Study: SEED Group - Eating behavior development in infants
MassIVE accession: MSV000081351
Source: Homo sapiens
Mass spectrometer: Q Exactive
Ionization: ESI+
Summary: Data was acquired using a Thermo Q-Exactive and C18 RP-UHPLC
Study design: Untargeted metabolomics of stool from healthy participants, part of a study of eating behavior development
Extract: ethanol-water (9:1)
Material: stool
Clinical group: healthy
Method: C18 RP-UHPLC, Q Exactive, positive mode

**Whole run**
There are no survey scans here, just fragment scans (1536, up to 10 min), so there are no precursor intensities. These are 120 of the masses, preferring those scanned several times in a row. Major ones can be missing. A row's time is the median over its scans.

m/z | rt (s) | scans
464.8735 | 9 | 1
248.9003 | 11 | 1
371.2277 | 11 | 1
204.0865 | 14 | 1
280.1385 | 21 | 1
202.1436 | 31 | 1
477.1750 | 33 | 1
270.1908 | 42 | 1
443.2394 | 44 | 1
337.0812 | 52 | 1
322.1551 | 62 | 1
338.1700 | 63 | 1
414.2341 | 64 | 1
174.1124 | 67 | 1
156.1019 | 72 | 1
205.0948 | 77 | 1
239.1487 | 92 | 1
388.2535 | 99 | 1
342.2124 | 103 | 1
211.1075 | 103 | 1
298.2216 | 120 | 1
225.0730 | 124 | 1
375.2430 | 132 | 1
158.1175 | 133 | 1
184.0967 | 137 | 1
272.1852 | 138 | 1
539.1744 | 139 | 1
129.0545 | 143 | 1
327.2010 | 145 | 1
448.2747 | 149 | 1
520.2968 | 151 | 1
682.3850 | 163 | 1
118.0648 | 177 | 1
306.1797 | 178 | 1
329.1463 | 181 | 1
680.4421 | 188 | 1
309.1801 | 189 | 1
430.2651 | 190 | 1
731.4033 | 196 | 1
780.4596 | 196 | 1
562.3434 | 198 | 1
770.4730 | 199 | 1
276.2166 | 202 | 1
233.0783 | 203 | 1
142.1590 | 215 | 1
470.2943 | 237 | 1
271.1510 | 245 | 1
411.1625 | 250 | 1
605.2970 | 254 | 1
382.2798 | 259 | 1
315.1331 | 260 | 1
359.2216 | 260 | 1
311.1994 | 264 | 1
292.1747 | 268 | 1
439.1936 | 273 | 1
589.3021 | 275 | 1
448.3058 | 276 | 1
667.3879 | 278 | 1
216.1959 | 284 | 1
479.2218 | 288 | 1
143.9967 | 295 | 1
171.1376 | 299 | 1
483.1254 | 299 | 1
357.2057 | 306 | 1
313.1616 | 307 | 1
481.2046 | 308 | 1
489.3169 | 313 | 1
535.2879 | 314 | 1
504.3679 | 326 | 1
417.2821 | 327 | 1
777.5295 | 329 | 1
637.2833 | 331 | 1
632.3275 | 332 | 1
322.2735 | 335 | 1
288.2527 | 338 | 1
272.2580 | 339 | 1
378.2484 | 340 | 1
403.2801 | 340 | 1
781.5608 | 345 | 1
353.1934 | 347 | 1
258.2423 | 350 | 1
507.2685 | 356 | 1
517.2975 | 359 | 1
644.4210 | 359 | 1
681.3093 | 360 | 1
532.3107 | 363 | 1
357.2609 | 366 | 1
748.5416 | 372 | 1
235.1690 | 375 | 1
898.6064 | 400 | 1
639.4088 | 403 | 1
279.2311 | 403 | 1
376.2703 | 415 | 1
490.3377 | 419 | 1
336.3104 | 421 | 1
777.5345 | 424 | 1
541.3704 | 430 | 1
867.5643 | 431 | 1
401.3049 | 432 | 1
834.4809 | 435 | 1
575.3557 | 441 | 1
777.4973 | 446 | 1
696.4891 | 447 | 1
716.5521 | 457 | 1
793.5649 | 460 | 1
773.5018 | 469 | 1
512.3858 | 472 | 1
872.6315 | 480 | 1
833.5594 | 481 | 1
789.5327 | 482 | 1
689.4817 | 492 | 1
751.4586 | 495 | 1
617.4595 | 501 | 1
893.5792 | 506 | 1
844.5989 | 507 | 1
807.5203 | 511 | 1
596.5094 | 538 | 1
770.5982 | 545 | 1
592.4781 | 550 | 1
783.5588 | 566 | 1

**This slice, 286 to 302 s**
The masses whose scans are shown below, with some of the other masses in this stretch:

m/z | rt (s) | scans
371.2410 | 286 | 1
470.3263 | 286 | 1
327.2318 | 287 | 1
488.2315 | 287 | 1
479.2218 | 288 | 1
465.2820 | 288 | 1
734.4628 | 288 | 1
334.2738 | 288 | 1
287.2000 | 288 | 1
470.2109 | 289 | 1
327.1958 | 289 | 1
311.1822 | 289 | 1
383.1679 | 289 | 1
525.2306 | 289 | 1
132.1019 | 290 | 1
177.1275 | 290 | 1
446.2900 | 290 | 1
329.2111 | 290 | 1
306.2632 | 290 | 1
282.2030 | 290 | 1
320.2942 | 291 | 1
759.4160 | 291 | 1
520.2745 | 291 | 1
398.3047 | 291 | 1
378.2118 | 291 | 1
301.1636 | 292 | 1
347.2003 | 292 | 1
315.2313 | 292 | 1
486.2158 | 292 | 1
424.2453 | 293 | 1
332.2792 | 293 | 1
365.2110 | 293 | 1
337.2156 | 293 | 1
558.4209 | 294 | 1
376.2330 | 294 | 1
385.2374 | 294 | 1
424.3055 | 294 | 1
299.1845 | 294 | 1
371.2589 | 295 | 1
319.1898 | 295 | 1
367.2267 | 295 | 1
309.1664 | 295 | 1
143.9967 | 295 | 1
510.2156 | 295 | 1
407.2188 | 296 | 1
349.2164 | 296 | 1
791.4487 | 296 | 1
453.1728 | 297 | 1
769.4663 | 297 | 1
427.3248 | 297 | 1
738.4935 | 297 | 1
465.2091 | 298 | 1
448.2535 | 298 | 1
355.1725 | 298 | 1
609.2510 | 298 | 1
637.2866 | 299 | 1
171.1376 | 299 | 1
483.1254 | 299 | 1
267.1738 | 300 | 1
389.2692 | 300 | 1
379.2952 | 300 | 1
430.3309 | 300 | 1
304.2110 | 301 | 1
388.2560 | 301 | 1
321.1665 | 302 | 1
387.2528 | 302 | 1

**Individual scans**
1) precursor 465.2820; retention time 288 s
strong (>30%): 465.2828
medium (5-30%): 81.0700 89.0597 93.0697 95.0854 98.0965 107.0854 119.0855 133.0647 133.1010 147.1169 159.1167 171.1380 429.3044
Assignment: Ion formula probably C24H42NaO7+. Another ion of the same compound would help confirm this.
Peaks:
81.0700 C6H9+
93.0697 C7H9+
95.0854 C7H11+
107.0854 C8H11+
119.0855 C9H11+
133.0647 C9H9O+
147.1169 C11H15+
159.1167 C12H15+
171.1380 C10H19O2+
465.2828 precursor

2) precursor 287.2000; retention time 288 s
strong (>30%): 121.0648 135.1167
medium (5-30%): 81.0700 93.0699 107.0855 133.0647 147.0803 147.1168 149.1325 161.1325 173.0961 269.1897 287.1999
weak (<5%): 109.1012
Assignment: Likely formula C19H26O2 ([M+H]+, ion C19H27O2+).
Peaks:
81.0700 C6H9+
93.0699 C7H9+ (C12H18O2 lost)
107.0855 C8H11+ (C11H16O2 lost)
109.1012 C8H13+ (C11H14O2 lost)
121.0648 C8H9O+ (C11H18O lost)
133.0647 C9H9O+ (C10H18O lost)
135.1167 C10H15+ (C9H12O2 lost)
147.0803 C10H11O+ (C9H16O lost)
147.1168 C11H15+ (C8H12O2 lost)
149.1325 C11H17+ (C8H10O2 lost)
161.1325 C12H17+ (C7H10O2 lost)
173.0961 C12H13O+ (C7H14O lost)
269.1897 C19H25O+ (H2O lost)
287.1999 precursor
Candidates for C19H26O2 [M+H]+, with the chance of each:
Boldenone, CC12C=CC(=O)C=C1CCC1C2CCC2(C)C(O)CCC12 12%
CC12CCCC1C1CCC3=CC(=O)C=CC3(CO)C1CC2 6%
CC12CCC3C(CCC4=CC(=O)C=CC43C)C1CC(O)C2 4%
CC12C=CC(=O)C=C1CCC1C3CCCC3(CO)CCC12 4%
none of these 74%

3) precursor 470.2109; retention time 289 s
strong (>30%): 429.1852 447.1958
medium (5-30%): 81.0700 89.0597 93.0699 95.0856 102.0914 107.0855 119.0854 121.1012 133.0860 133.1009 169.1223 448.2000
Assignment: Low-mass fragments fit 121.1012 C9H13+, 119.0854 C9H11+, 107.0855 C8H11+, 95.0856 C7H11+, 93.0699 C7H9+, 89.0597 C4H9O2+, 81.0700 C6H9+. Possible markers: 89.0597 (polyethylene glycol unit). Formula: undetermined. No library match.

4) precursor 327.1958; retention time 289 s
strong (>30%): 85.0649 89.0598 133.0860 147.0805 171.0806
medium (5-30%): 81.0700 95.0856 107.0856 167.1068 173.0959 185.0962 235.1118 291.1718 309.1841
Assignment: Composition C21H27O3+; not identified further.
Peaks:
81.0700 C6H9+
85.0649 C5H9O+
95.0856 C7H11+
107.0856 C8H11+
147.0805 C10H11O+ (C11H16O2 lost)
167.1068 C10H15O2+ (C11H12O lost)
171.0806 C12H11O+ (C9H16O2 lost)
173.0959 C12H13O+ (C9H14O2 lost)
185.0962 C13H13O+ (C8H14O2 lost)
309.1841 C21H25O2+ (H2O lost)

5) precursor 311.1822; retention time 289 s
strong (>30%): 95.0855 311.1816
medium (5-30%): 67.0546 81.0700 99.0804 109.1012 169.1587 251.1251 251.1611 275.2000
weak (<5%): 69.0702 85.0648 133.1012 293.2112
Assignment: Likely formula C15H28O5 ([M+Na]+, ion C15H28NaO5+). A better scan would help confirm this.
Peaks:
67.0546 C5H7+
69.0702 C5H9+
81.0700 C6H9+
85.0648 C5H9O+
95.0855 C7H11+
99.0804 C6H11O+
109.1012 C8H13+
169.1587 C11H21O+ (C4H7NaO4 lost)
251.1251 C12H20NaO4+ (C3H8O lost)
251.1611 C13H24NaO3+ (C2H4O2 lost)
311.1816 precursor

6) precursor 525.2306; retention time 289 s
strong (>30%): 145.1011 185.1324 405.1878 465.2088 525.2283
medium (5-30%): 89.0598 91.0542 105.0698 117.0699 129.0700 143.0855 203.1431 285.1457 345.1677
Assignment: Likely formula C24H38O11 ([M+Na]+, ion C24H38NaO11+).
Peaks:
89.0598 C4H9O2+
91.0542 C7H7+
105.0698 C8H9+
117.0699 C9H9+
129.0700 C10H9+
143.0855 C11H11+
145.1011 C11H13+
185.1324 C14H17+
203.1431 C14H19O+
285.1457 C16H22NaO3+
345.1677 C18H26NaO5+ (C6H12O6 lost)
405.1878 C20H30NaO7+ (C4H8O4 lost)
465.2088 C22H34NaO9+ (C2H4O2 lost)
525.2283 precursor

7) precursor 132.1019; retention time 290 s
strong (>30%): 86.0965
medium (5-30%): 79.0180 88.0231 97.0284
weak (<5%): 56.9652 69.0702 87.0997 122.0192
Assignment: Tentatively Leucine, CC(C)CC(N)C(=O)O or a related isomer (C6H13NO2, [M+H]+). Class: Carboxylic acids and derivatives.
Peaks:
69.0702 C5H9+ (CH5NO2 lost)
86.0965 C5H12N+ (CH2O2 lost)

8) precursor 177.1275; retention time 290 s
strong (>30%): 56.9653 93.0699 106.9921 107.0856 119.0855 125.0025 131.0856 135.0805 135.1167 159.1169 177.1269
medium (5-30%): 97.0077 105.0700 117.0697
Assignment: Composition C12H17O+; not identified further.
Peaks:
93.0699 C7H9+ (C5H8O lost)
105.0700 C8H9+ (C4H8O lost)
107.0856 C8H11+ (C4H6O lost)
117.0697 C9H9+ (C3H8O lost)
119.0855 C9H11+ (C3H6O lost)
131.0856 C10H11+ (C2H6O lost)
135.0805 C9H11O+ (C3H6 lost)
135.1167 C10H15+ (C2H2O lost)
159.1169 C12H15+ (H2O lost)
177.1269 precursor

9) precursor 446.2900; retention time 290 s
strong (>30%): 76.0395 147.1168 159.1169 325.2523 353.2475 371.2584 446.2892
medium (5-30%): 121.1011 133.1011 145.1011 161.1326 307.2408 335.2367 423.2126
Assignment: Likely formula C26H39NO5 ([M+H]+, ion C26H40NO5+).
Peaks:
76.0395 C2H6NO2+
121.1011 C9H13+
145.1011 C11H13+
147.1168 C11H15+
159.1169 C12H15+
161.1326 C12H17+
307.2408 C23H31+ (C3H9NO5 lost)
325.2523 C23H33O+ (C3H7NO4 lost)
335.2367 C24H31O+
353.2475 C24H33O2+ (C2H7NO3 lost)
371.2584 C24H35O3+ (C2H5NO2 lost)
446.2892 precursor

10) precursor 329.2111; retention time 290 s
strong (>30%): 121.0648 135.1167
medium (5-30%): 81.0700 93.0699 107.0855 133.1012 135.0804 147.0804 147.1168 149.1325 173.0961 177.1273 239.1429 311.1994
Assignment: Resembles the [M+H]+ spectrum of Boldenone (CC12C=CC(=O)C=C1CCC1C2CCC2(C)C(O)CCC12, m/z 287.2006); the precursor differs by +C2H2O. Ion C21H29O3+, neutral C21H28O3. Treat the relationship as a lead only.
Peaks:
81.0700 C6H9+
93.0699 C7H9+
107.0855 C8H11+
121.0648 C8H9O+
135.0804 C9H11O+ (C12H18O2 lost)
135.1167 C10H15+ (C11H14O3 lost)
147.0804 C10H11O+ (C11H18O2 lost)
147.1168 C11H15+ (C10H14O3 lost)
149.1325 C11H17+ (C10H12O3 lost)
173.0961 C12H13O+ (C9H16O2 lost)
177.1273 C12H17O+ (C9H12O2 lost)
311.1994 C21H27O2+ (H2O lost)

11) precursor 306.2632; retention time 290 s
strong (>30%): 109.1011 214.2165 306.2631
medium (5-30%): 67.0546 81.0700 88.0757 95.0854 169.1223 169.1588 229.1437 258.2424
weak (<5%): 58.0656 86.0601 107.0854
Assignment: Ion formula probably C16H36NO4+. A better scan would help confirm this.
Peaks:
58.0656 C3H8N+
67.0546 C5H7+
81.0700 C6H9+
86.0601 C4H8NO+
88.0757 C4H10NO+
95.0854 C7H11+
107.0854 C8H11+
109.1011 C8H13+
214.2165 C13H28NO+ (C3H8O3 lost)
258.2424 C15H32NO2+ (CH4O2 lost)
306.2631 precursor
Candidates for C16H35NO4 [M+H]+, with the chance of each:
3-[decyl(2,3-dihydroxypropyl)amino]propane-1,2-diol, CCCCCCCCCCN(CC(O)CO)CC(O)CO 7%
CCCCCCCCCC[N+]([O-])(CCO)CCOCCO (in silico) 5%
none of these 88%

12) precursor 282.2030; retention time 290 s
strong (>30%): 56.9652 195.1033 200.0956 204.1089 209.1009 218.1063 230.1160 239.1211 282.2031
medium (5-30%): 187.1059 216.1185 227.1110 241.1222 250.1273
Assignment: Formula: undetermined. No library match.

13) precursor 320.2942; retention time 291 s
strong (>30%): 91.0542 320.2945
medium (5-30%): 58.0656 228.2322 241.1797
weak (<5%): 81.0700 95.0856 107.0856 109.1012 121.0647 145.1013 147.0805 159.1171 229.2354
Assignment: Likely formula C21H38NO ([M]+, ion C21H38NO+). Class: Benzene and substituted derivatives.
Peaks:
58.0656 C3H8N+
81.0700 C6H9+
91.0542 C7H7+
95.0856 C7H11+
107.0856 C8H11+
109.1012 C8H13+
121.0647 C8H9O+ (C13H29N lost)
145.1013 C11H13+
147.0805 C10H11O+
228.2322 C14H30NO+ (C7H8 lost)
320.2945 precursor
Candidates for C21H38NO [M]+, with the chance of each:
benzyl-(12-hydroxydodecyl)-dimethylazanium, C[N+](C)(CCCCCCCCCCCCO)Cc1ccccc1 49%
benzyl-(11-hydroxydodecyl)-dimethylazanium, CC(O)CCCCCCCCCC[N+](C)(C)Cc1ccccc1 8%
benzyl-(2-hydroxydodecyl)-dimethylazanium, CCCCCCCCCCC(O)C[N+](C)(C)Cc1ccccc1 5%
none of these 38%

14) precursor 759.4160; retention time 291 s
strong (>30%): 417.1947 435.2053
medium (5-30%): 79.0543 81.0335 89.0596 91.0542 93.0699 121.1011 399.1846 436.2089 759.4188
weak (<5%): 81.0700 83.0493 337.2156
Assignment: Formula candidates: C38H63O15+, score 0.55. The first would be C38H62O15 as [M+H]+. Assuming C38H63O15+: peaks explained: 435.2053 C16H35O13+, 417.1947 C16H33O12+, 399.1846 C16H31O11+, 337.2156 C23H29O2+, 121.1011 C9H13+, 93.0699 C7H9+, 91.0542 C7H7+, 89.0596 C4H9O2+, 83.0493 C5H7O+, 81.0700 C6H9+, 81.0335 C5H5O+, 79.0543 C6H7+. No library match.

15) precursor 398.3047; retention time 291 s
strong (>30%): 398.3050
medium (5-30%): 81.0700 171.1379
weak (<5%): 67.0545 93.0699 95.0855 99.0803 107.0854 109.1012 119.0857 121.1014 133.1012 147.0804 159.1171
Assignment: Ion formula probably C26H40NO2+.
Peaks:
67.0545 C5H7+
81.0700 C6H9+
93.0699 C7H9+
95.0855 C7H11+
99.0803 C6H11O+
107.0854 C8H11+
109.1012 C8H13+
119.0857 C9H11+
121.1014 C9H13+
147.0804 C10H11O+
159.1171 C12H15+
171.1379 C10H19O2+
398.3050 precursor

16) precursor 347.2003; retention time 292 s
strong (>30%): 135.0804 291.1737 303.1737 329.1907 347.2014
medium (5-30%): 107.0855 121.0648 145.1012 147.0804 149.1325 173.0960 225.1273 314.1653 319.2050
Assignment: Ion formula probably C24H27O2+.
Peaks:
107.0855 C8H11+
121.0648 C8H9O+
135.0804 C9H11O+
145.1012 C11H13+
147.0804 C10H11O+
149.1325 C11H17+ (C13H10O2 lost)
173.0960 C12H13O+ (C12H14O lost)
225.1273 C16H17O+ (C8H10O lost)
291.1737 C21H23O+ (C3H4O lost)
303.1737 C22H23O+ (C2H4O lost)
314.1653 C23H22O+•
319.2050 C23H27O+ (CO lost)
329.1907 C24H25O+ (H2O lost)
347.2014 precursor

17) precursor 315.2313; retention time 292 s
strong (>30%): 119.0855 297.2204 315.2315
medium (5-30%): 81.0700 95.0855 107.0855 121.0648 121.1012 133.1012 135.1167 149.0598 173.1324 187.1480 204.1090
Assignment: Composition C21H31O2+; not identified further.
Peaks:
81.0700 C6H9+
95.0855 C7H11+
107.0855 C8H11+
119.0855 C9H11+ (C12H20O2 lost)
121.0648 C8H9O+ (C13H22O lost)
121.1012 C9H13+ (C12H18O2 lost)
135.1167 C10H15+ (C11H16O2 lost)
149.0598 C9H9O2+ (C12H22 lost)
173.1324 C13H17+ (C8H14O2 lost)
187.1480 C14H19+ (C7H12O2 lost)
297.2204 C21H29O+ (H2O lost)
315.2315 precursor

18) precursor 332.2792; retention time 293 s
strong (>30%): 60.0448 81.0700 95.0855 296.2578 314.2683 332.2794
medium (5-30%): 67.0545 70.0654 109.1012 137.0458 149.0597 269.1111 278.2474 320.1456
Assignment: Likely formula C18H37NO4 ([M+H]+, ion C18H38NO4+).
Peaks:
60.0448 C2H6NO+
67.0545 C5H7+
70.0654 C4H8N+
81.0700 C6H9+
95.0855 C7H11+
109.1012 C8H13+
278.2474 C18H32NO+ (3 H2O lost)
296.2578 C18H34NO2+ (2 H2O lost)
314.2683 C18H36NO3+ (H2O lost)
332.2794 precursor
Candidates for C18H37NO4 [M+H]+, with the chance of each:
OCC(O)CCCCCCCCCCC1CCC(O)C(CO)N1 13%
none of these 87%

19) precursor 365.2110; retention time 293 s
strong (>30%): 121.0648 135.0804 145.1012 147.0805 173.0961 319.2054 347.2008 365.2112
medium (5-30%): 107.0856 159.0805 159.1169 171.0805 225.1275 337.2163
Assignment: Composition C24H29O3+; not identified further. Class: Steroids and steroid derivatives.
Peaks:
107.0856 C8H11+
121.0648 C8H9O+
135.0804 C9H11O+
145.1012 C11H13+
147.0805 C10H11O+
159.0805 C11H11O+
159.1169 C12H15+
171.0805 C12H11O+ (C12H18O2 lost)
173.0961 C12H13O+ (C12H16O2 lost)
225.1275 C16H17O+ (C8H12O2 lost)
319.2054 C23H27O+ (CH2O2 lost)
337.2163 C23H29O2+ (CO lost)
347.2008 C24H27O2+ (H2O lost)
365.2112 precursor

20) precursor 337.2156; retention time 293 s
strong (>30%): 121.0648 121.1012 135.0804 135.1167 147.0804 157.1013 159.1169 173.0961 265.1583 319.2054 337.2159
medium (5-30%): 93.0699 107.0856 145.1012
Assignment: Composition C23H29O2+; not identified further. Class: Steroids and steroid derivatives.
Peaks:
93.0699 C7H9+
107.0856 C8H11+
121.0648 C8H9O+
121.1012 C9H13+
135.0804 C9H11O+
135.1167 C10H15+
145.1012 C11H13+ (C12H16O2 lost)
147.0804 C10H11O+ (C13H18O lost)
157.1013 C12H13+ (C11H16O2 lost)
159.1169 C12H15+ (C11H14O2 lost)
173.0961 C12H13O+ (C11H16O lost)
265.1583 C19H21O+ (C4H8O lost)
319.2054 C23H27O+ (H2O lost)
337.2159 precursor

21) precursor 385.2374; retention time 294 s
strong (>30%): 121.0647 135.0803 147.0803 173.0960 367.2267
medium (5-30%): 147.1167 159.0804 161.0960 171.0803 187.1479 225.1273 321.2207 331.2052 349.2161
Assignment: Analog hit: prednisolone | CC12C=CC(=O)C=C1CCC1C2C(O)CC2(C)C1CCC2(O)C(=O)CO | [M+H-H2O]+ | delta +42.0470 | +C3H6. Ion formula C24H33O4+. Treat the relationship as a lead only.
Peaks:
121.0647 C8H9O+
135.0803 C9H11O+
147.0803 C10H11O+
147.1167 C11H15+
159.0804 C11H11O+
161.0960 C11H13O+
171.0803 C12H11O+
173.0960 C12H13O+
187.1479 C14H19+ (C10H14O4 lost)
225.1273 C16H17O+ (C8H16O3 lost)
321.2207 C23H29O+ (CH2O2 + H2O lost)
331.2052 C24H27O+ (3 H2O lost)
349.2161 C24H29O2+ (2 H2O lost)
367.2267 C24H31O3+ (H2O lost)

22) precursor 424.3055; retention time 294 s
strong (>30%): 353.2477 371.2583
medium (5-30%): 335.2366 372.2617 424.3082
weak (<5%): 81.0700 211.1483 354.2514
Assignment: [M+NH4]+ of C24H38O5; probably 3-Dehydrocholic acid, CC(CCC(=O)O)C1CCC2C3C(O)CC4CC(=O)CCC4(C)C3CC(O)C12C or a near isomer. Class: Steroids and steroid derivatives.
Peaks:
335.2366 C24H31O+
353.2477 C24H33O2+
371.2583 C24H35O3+ (2 H2O + NH3 lost)
424.3082 precursor
Candidates for C24H38O5 [M+NH4]+, with the chance of each:
3-Dehydrocholic acid, CC(CCC(=O)O)C1CCC2C3C(O)CC4CC(=O)CCC4(C)C3CC(O)C12C 31%
none of these 69%

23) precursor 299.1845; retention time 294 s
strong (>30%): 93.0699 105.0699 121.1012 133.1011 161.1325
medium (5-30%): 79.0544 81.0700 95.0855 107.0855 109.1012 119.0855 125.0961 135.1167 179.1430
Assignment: Likely formula C16H26O5 ([M+H]+, ion C16H27O5+).
Peaks:
79.0544 C6H7+
81.0700 C6H9+
93.0699 C7H9+
95.0855 C7H11+
105.0699 C8H9+ (C8H18O5 lost)
107.0855 C8H11+ (C8H16O5 lost)
109.1012 C8H13+ (C8H14O5 lost)
119.0855 C9H11+ (C7H16O5 lost)
121.1012 C9H13+ (C7H14O5 lost)
125.0961 C8H13O+ (C8H14O4 lost)
135.1167 C10H15+ (C6H12O5 lost)
161.1325 C12H17+ (C4H10O5 lost)
179.1430 C12H19O+ (C4H8O4 lost)

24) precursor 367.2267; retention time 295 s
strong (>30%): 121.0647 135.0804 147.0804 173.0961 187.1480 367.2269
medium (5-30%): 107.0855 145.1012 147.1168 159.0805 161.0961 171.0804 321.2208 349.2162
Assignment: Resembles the [M+H]+ spectrum of 17alpha-Ethinylestradiol-3-methylether (C#CC1(O)CCC2C3CCc4cc(OC)ccc4C3CCC21C, m/z 311.2006); the precursor differs by +C3H4O. Ion C24H31O3+, neutral C24H30O3. The scaffold is a hypothesis.
Peaks:
107.0855 C8H11+
121.0647 C8H9O+
135.0804 C9H11O+
145.1012 C11H13+
147.0804 C10H11O+
147.1168 C11H15+
159.0805 C11H11O+
161.0961 C11H13O+
171.0804 C12H11O+ (C12H20O2 lost)
173.0961 C12H13O+ (C12H18O2 lost)
349.2162 C24H29O2+ (H2O lost)
367.2269 precursor

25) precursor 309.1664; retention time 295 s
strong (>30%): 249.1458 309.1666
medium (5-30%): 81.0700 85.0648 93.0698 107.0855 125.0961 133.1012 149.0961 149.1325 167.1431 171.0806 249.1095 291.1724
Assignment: Ion formula probably C15H26NaO5+. A better scan would help confirm this.
Peaks:
81.0700 C6H9+
85.0648 C5H9O+
93.0698 C7H9+
107.0855 C8H11+
125.0961 C8H13O+ (C7H13NaO4 lost)
149.0961 C10H13O+
149.1325 C11H17+ (C4H9NaO5 lost)
167.1431 C11H19O+ (C4H7NaO4 lost)
171.0806 C12H11O+
249.1095 C12H18NaO4+ (C3H8O lost)
249.1458 C13H22NaO3+ (C2H4O2 lost)
309.1666 precursor

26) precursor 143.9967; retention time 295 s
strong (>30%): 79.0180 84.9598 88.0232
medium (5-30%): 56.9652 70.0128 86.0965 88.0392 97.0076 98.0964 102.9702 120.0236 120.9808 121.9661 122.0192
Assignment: Low-mass fragments fit 79.0180 C5H3O+. Formula: undetermined. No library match.

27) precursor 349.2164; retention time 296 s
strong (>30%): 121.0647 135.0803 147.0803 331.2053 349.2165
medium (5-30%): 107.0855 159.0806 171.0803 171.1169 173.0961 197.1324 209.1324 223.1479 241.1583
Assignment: Elutes with scan 24, and the two masses fit one molecule, C24H30O3, as [M+H]+ there and [M+H-H2O]+ here. That would make the ion C24H29O2+.
Peaks:
107.0855 C8H11+
121.0647 C8H9O+
135.0803 C9H11O+
147.0803 C10H11O+
159.0806 C11H11O+ (C13H18O lost)
171.0803 C12H11O+ (C12H18O lost)
171.1169 C13H15+ (C11H14O2 lost)
173.0961 C12H13O+ (C12H16O lost)
197.1324 C15H17+ (C9H12O2 lost)
209.1324 C16H17+ (C8H12O2 lost)
223.1479 C17H19+ (C7H10O2 lost)
241.1583 C17H21O+ (C7H8O lost)
331.2053 C24H27O+ (H2O lost)
349.2165 precursor

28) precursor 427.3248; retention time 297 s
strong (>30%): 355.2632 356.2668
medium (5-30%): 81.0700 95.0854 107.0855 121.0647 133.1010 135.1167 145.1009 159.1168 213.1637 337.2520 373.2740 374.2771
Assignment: [M+NH4]+ of C24H40O5; best candidate, uncertain: cholic acid, CC(CCC(=O)O)C1CCC2C3C(O)CC4CC(O)CCC4(C)C3CC(O)C12C. Class: Steroids and steroid derivatives. The selected precursor is its M+1 isotope peak.

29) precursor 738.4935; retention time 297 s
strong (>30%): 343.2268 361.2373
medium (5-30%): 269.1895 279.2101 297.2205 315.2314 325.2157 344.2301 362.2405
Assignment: Ion formula probably C44H68NO8+. Another ion of the same compound would help confirm this.
Peaks:
269.1895 C19H25O+
279.2101 C21H27+
297.2205 C21H29O+
315.2314 C21H31O2+
325.2157 C22H29O2+
343.2268 C22H31O3+
361.2373 C22H33O4+

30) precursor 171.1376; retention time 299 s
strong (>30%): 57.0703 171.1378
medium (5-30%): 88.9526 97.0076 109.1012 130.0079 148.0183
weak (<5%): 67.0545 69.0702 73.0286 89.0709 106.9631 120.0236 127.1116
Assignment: Composition C10H19O2+; not identified further. Possibly formed in the source.
Peaks:
57.0703 C4H9+ (C6H10O2 lost)
67.0545 C5H7+ (C5H12O2 lost)
69.0702 C5H9+ (C5H10O2 lost)
73.0286 C3H5O2+ (C7H14 lost)
109.1012 C8H13+ (C2H6O2 lost)
127.1116 C8H15O+ (C2H4O lost)
171.1378 precursor

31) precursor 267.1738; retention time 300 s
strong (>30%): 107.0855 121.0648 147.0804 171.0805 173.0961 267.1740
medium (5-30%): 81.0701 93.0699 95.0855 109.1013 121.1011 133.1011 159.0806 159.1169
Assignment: Composition C19H23O+; not identified further. Class: Steroids and steroid derivatives.
Peaks:
81.0701 C6H9+ (C13H14O lost)
93.0699 C7H9+ (C12H14O lost)
95.0855 C7H11+ (C12H12O lost)
107.0855 C8H11+ (C11H12O lost)
109.1013 C8H13+ (C11H10O lost)
121.0648 C8H9O+ (C11H14 lost)
121.1011 C9H13+ (C10H10O lost)
147.0804 C10H11O+ (C9H12 lost)
159.0806 C11H11O+ (C8H12 lost)
159.1169 C12H15+ (C7H8O lost)
171.0805 C12H11O+ (C7H12 lost)
173.0961 C12H13O+ (C7H10 lost)
267.1740 precursor

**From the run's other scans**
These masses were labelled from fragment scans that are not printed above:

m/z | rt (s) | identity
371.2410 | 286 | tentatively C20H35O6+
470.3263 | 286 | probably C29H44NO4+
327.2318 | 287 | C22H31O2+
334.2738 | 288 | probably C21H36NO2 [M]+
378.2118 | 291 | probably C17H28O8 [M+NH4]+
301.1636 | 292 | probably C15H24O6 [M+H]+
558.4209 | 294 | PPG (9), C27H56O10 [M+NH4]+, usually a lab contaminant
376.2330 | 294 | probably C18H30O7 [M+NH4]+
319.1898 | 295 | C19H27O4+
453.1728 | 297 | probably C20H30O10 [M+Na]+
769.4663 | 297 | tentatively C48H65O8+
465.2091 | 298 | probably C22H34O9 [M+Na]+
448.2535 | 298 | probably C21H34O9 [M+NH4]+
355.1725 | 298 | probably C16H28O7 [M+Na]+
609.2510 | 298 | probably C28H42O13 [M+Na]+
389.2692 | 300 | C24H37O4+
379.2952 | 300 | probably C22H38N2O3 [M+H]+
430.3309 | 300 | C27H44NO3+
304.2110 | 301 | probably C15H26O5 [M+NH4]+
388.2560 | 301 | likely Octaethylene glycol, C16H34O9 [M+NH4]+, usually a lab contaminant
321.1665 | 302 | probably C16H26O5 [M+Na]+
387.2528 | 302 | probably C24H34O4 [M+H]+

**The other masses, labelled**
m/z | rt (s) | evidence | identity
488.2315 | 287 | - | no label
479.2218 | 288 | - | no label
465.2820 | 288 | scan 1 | tentatively C24H42NaO7+
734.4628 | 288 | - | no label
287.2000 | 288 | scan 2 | probably C19H26O2 [M+H]+
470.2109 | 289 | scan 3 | no label
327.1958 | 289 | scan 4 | C21H27O3+
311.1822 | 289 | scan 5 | probably C15H28O5 [M+Na]+
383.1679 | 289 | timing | probably [M+Na]+ of the molecule that gives 378.2118 (C17H28O8)
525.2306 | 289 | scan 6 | probably C24H38O11 [M+Na]+
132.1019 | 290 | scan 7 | tentatively Leucine or an isomer, C6H13NO2 [M+H]+
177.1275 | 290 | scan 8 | C12H17O+
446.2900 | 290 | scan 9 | probably C26H39NO5 [M+H]+
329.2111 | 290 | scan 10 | probably C21H28O3 [M+H]+
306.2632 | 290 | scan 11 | tentatively C16H36NO4+
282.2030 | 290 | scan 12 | no label
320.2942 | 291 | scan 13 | probably C21H38NO [M]+
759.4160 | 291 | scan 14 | no label
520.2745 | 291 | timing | probably [M+NH4]+ of the molecule that gives 525.2306 (C24H38O11)
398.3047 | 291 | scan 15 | tentatively C26H40NO2+
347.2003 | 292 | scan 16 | tentatively C24H27O2+
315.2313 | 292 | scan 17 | C21H31O2+
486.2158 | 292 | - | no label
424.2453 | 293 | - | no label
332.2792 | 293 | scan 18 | probably C18H37NO4 [M+H]+
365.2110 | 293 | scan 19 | C24H29O3+
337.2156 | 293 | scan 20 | C23H29O2+
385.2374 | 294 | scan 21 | C24H33O4+
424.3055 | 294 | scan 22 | likely 3-Dehydrocholic acid or an isomer, C24H38O5 [M+NH4]+
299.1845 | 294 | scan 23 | probably C16H26O5 [M+H]+
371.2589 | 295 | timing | probably [M+H-2H2O]+ of the molecule that gives 424.3055 (likely 3-Dehydrocholic acid or an isomer)
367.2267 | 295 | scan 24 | probably C24H30O3 [M+H]+
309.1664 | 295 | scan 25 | tentatively C15H26NaO5+
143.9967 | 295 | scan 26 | no label
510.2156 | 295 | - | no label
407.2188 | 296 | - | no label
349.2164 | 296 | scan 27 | C24H29O2+
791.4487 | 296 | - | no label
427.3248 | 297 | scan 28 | perhaps an isotope peak of C24H44NO5+
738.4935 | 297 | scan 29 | tentatively C44H68NO8+
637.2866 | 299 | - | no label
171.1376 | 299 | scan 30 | C10H19O2+
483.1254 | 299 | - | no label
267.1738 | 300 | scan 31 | C19H23O+

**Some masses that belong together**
- At 289 s, 2 masses probably come from one molecule, C24H38O11: 525.2306 [M+Na]+ and 520.2745 [M+NH4]+.
- At 291 s, 2 masses probably come from one molecule, C17H28O8: 378.2118 [M+NH4]+ and 383.1679 [M+Na]+.
- At 294 s, 2 masses probably come from one molecule, likely 3-Dehydrocholic acid or an isomer (C24H38O5): 424.3055 [M+NH4]+ and 371.2589 [M+H-2H2O]+.